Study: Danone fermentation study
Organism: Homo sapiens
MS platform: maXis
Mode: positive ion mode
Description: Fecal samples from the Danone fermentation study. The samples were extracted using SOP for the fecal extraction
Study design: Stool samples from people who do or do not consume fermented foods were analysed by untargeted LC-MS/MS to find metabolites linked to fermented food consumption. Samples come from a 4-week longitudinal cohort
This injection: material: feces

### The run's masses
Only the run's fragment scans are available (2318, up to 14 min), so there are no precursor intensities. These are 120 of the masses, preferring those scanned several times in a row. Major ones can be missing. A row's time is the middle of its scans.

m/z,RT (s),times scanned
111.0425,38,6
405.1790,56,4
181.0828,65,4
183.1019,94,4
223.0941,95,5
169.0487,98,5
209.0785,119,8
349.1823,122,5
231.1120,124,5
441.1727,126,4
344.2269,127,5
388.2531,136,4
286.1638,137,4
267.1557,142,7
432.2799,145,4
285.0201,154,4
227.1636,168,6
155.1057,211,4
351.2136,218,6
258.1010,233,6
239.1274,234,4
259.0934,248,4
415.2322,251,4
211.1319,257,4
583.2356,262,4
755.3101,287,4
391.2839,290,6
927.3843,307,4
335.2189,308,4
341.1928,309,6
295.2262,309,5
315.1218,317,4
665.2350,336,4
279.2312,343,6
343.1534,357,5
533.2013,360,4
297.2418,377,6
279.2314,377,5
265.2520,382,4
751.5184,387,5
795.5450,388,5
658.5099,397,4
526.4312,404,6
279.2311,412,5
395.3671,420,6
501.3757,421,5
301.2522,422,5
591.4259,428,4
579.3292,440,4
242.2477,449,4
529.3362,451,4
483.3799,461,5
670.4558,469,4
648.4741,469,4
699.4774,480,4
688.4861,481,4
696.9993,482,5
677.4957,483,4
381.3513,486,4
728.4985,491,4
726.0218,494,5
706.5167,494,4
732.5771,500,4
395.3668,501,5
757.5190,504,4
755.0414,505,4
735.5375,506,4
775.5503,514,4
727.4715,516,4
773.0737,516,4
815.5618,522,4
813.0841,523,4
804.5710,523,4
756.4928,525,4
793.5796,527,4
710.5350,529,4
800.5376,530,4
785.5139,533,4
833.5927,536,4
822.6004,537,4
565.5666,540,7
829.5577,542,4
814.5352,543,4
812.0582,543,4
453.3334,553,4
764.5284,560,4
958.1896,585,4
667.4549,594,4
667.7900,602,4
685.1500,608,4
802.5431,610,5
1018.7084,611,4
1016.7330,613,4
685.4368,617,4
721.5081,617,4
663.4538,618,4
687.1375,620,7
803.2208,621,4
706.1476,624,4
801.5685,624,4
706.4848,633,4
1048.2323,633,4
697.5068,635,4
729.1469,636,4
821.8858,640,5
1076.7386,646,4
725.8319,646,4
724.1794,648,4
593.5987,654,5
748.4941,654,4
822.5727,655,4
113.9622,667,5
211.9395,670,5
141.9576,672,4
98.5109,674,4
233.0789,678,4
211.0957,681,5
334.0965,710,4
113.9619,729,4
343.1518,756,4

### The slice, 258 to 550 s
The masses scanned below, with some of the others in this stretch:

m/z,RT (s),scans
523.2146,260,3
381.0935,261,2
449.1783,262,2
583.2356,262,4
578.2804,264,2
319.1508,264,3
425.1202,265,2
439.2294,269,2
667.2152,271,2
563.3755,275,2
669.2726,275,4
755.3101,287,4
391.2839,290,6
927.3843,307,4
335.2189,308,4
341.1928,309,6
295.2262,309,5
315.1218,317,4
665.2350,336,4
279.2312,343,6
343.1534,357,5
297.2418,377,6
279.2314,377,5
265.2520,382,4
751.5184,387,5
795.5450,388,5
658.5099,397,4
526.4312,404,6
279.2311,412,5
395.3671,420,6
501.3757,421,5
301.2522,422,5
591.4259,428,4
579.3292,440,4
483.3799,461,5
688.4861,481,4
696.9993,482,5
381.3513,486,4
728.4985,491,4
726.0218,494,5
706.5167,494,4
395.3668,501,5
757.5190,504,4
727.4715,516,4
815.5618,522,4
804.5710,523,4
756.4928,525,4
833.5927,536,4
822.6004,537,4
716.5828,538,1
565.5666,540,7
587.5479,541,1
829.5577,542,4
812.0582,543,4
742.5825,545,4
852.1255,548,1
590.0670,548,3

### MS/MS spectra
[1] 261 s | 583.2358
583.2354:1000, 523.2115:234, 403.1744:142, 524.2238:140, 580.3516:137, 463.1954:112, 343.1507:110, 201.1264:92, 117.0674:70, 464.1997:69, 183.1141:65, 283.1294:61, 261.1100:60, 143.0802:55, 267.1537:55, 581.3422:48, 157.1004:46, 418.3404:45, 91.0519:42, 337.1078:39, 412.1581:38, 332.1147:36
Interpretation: Best ion formula, uncertain: C26H40NaO13+.
Peak assignments: m/z 157.1004 C12H13+; m/z 201.1264 C14H17O+; m/z 261.1100 C13H18NaO4+; m/z 283.1294 C16H20NaO3+; m/z 343.1507 C18H24NaO5+; m/z 403.1744 C20H28NaO7+ (C6H12O6 lost); m/z 464.1997 C22H33NaO9+•; m/z 523.2115 C24H36NaO11+ (C2H4O2 lost); m/z 583.2354 C26H40NaO13+ precursor

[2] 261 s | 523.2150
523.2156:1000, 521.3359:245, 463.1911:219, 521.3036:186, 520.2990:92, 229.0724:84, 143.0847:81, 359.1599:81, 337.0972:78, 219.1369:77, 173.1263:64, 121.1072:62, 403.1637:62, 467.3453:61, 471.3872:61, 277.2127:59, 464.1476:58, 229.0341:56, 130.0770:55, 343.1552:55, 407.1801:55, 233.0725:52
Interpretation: Best ion formula, uncertain: C24H36NaO11+.

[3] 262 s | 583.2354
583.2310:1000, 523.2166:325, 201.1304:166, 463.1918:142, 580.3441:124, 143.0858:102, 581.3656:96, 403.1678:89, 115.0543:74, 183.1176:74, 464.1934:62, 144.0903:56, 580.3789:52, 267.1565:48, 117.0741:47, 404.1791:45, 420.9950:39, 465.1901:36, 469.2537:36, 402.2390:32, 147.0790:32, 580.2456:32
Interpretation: By mass alone: 143.0858 C11H11+, 115.0543 C9H7+.

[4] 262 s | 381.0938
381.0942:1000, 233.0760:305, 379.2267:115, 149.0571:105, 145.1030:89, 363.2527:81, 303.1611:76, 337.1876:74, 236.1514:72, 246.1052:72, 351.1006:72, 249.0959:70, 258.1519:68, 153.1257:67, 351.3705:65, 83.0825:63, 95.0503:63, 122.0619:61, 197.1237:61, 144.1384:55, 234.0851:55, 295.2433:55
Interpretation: Best ion formula, uncertain: C19H18NaO7+. This scan alone may not settle the call.

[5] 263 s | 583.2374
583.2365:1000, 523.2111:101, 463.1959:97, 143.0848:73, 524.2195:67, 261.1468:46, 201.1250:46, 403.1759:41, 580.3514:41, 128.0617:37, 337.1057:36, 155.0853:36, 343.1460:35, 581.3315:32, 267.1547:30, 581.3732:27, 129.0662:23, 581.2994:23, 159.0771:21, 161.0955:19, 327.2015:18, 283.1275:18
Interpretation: Best ion formula, uncertain: C26H40NaO13+. This scan alone may not settle the call.

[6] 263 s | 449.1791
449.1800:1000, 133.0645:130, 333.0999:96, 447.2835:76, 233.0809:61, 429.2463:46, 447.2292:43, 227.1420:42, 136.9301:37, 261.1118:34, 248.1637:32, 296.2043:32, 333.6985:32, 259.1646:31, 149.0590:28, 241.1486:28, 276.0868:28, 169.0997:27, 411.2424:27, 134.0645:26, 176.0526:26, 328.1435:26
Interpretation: Best ion formula, uncertain: C21H30NaO9+. This scan alone may not settle the call.

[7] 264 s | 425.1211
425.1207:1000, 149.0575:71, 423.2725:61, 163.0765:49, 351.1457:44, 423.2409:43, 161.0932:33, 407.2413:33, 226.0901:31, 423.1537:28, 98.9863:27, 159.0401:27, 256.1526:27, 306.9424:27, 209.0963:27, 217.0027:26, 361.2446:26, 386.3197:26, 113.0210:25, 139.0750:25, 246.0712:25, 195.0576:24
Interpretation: Best ion formula, uncertain: C21H22NaO8+.

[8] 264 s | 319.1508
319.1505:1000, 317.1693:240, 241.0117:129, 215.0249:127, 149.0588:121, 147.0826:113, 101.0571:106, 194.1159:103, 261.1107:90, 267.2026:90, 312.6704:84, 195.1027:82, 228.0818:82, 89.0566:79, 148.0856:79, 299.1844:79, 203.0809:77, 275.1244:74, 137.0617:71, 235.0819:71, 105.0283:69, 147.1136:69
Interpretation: Best ion formula, uncertain: C16H24NaO5+. This scan alone may not settle the call.

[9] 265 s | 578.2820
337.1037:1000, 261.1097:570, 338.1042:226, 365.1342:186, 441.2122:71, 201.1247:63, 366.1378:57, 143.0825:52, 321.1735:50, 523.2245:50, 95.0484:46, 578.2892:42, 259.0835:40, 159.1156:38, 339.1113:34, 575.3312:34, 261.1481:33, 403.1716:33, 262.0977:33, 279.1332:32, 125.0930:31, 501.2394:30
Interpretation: Best ion formula, uncertain: C26H44NO13+. This ion alone may not settle the call.

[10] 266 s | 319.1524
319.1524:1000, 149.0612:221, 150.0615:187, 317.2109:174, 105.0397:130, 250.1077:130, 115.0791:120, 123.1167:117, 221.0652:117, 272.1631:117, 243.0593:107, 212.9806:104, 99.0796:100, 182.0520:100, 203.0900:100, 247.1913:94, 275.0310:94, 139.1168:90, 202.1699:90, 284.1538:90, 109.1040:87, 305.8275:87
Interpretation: Best ion formula, uncertain: C18H23O5+. This scan alone may not settle the call. Some main peaks are unassigned, so the spectrum may be mixed.

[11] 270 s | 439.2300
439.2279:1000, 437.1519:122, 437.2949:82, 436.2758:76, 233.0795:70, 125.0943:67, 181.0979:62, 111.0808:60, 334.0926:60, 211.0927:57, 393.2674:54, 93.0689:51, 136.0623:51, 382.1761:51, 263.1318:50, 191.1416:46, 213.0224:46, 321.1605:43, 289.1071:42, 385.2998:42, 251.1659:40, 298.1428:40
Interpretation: Best ion formula, uncertain: C21H36NaO8+.

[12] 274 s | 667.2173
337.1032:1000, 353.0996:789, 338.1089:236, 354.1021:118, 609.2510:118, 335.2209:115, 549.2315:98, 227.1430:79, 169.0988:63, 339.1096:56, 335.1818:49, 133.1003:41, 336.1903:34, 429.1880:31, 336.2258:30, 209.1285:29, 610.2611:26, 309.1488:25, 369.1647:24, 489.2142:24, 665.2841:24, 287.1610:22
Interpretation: Formula candidates: C24H40N2NaO18+ 0.11.

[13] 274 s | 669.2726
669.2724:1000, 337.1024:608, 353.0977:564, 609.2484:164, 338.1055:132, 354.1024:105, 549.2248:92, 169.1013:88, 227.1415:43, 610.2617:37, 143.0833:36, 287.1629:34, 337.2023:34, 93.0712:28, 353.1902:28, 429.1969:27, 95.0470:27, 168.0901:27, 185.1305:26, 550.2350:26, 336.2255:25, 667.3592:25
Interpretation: Best ion formula, uncertain: C30H46NaO15+. This scan alone may not settle the call.
Peak assignments: m/z 95.0470 C4H8NaO+; m/z 169.1013 C13H13+; m/z 337.2023 C19H29O5+; m/z 353.1902 C26H25O+; m/z 429.1969 C17H33O12+; m/z 609.2484 C28H42NaO13+ (C2H4O2 lost); m/z 669.2724 C30H46NaO15+ precursor

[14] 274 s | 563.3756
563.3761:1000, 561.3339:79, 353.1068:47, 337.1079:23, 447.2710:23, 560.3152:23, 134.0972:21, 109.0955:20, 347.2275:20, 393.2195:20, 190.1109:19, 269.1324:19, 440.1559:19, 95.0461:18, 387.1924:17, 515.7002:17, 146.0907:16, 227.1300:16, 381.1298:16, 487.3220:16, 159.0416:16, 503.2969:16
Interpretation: Best ion formula, uncertain: C27H56NaO10+. This ion alone may not settle the call.

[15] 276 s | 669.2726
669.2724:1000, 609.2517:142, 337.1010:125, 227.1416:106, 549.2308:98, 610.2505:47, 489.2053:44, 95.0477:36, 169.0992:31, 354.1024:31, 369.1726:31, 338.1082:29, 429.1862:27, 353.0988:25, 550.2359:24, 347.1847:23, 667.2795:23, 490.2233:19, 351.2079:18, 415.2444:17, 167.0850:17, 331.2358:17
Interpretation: Best ion formula, uncertain: C30H46NaO15+. This scan alone may not settle the call.
Peak assignments: m/z 167.0850 C13H11+; m/z 338.1082 C27H14+•; m/z 347.1847 C20H27O5+; m/z 415.2444 C23H36NaO5+; m/z 429.1862 C22H30NaO7+; m/z 609.2517 C28H42NaO13+ (C2H4O2 lost); m/z 669.2724 C30H46NaO15+ precursor

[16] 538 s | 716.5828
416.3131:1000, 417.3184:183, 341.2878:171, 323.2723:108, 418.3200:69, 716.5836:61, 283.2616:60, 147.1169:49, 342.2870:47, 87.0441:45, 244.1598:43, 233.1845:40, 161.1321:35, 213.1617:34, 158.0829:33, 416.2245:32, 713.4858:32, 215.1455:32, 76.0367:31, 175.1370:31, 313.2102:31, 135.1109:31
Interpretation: Best ion formula, uncertain: C44H78NO6+. This scan alone may not settle the call.
Peak assignments: m/z 87.0441 C4H7O2+; m/z 147.1169 C11H15+; m/z 283.2616 C18H35O2+; m/z 323.2723 C24H35+; m/z 716.5836 C44H78NO6+ precursor

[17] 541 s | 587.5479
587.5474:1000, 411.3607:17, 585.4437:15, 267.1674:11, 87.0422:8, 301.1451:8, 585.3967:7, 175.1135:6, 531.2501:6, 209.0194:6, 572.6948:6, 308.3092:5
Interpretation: Best ion formula, uncertain: C36H72N2NaO2+. This ion alone may not settle the call.

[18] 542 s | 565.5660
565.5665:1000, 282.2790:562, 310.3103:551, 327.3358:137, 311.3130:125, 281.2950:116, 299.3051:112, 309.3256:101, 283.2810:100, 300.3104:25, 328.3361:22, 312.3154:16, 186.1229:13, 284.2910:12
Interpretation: Likely N-[2-(hexadecanoylamino)ethyl]octadecanamide, CCCCCCCCCCCCCCCCCC(=O)NCCNC(=O)CCCCCCCCCCCCCCC or a close isomer (C36H72N2O2, [M+H]+). Likely class: Fatty Acyls.
Peak assignments: m/z 281.2950 C18H37N2+; m/z 282.2790 C18H36NO+; m/z 299.3051 C18H39N2O+; m/z 309.3256 C20H41N2+; m/z 310.3103 C20H40NO+; m/z 327.3358 C20H43N2O+; m/z 565.5665 C36H73N2O2+ precursor

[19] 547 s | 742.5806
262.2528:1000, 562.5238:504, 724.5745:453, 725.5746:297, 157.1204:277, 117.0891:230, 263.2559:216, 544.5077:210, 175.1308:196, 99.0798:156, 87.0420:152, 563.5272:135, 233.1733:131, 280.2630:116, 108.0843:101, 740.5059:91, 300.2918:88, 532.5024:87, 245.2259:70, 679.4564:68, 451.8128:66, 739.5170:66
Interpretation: The ion is C42H80NO9+. This scan alone may not settle the call.

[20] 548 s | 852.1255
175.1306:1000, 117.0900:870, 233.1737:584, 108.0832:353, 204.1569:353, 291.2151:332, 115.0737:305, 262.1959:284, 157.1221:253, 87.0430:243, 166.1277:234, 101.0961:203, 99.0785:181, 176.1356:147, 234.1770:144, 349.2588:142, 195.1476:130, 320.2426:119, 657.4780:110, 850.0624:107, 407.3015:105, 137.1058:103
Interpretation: By mass alone: 101.0961 C6H13O+.

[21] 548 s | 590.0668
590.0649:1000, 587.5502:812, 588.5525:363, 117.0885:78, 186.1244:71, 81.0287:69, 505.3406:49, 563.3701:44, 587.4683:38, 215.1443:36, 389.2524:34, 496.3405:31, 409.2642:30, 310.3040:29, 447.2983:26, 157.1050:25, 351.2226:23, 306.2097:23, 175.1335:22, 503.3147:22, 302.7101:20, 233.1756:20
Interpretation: Likely inorganic or metal-containing ion.

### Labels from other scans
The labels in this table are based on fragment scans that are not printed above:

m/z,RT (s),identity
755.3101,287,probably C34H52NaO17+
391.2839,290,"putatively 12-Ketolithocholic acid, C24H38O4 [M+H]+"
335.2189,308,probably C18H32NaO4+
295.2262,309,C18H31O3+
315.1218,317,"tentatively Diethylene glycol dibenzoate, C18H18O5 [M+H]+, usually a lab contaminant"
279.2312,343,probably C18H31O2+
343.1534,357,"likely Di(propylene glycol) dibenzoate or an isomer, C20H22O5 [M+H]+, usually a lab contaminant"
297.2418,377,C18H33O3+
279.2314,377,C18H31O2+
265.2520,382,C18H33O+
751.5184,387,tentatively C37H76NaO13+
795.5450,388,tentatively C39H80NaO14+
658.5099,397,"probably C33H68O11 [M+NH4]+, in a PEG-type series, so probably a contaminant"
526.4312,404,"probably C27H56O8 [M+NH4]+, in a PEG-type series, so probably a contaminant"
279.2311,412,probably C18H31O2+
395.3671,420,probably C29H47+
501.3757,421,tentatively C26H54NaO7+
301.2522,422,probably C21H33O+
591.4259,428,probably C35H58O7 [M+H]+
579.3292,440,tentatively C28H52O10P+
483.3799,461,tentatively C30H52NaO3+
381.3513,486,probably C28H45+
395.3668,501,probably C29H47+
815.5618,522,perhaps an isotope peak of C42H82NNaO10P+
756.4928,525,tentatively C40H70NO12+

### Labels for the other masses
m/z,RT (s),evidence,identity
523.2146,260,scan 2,tentatively C24H36NaO11+
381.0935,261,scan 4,tentatively C19H18NaO7+
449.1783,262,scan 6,tentatively C21H30NaO9+
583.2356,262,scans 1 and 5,tentatively C26H40NaO13+
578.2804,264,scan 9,tentatively C26H44NO13+
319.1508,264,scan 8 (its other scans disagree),tentatively C16H24NaO5+
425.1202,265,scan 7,tentatively C21H22NaO8+
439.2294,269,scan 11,tentatively C21H36NaO8+
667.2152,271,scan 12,unknown
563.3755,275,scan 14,tentatively C27H56NaO10+
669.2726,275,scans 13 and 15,tentatively C30H46NaO15+
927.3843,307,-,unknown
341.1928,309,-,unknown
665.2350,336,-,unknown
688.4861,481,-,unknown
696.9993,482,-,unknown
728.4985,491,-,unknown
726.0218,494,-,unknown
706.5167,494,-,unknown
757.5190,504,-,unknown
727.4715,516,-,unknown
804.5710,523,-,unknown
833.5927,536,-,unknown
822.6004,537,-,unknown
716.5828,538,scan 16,tentatively C44H78NO6+
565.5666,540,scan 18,"likely N-[2-(hexadecanoylamino)ethyl]octadecanamide or an isomer, C36H72N2O2 [M+H]+, usually a lab contaminant"
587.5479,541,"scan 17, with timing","probably [M+Na]+ of the molecule that gives 565.5666 (likely N-[2-(hexadecanoylamino)ethyl]octadecanamide or an isomer), usually a lab contaminant"
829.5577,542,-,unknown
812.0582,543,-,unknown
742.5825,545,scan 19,probably C42H80NO9+
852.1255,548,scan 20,unknown
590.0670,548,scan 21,probably an inorganic or metal-containing ion

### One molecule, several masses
- At 540 s, 2 masses probably come from one molecule, likely N-[2-(hexadecanoylamino)ethyl]octadecanamide or an isomer (C36H72N2O2), usually a lab contaminant: 565.5666 [M+H]+ and 587.5479 [M+Na]+.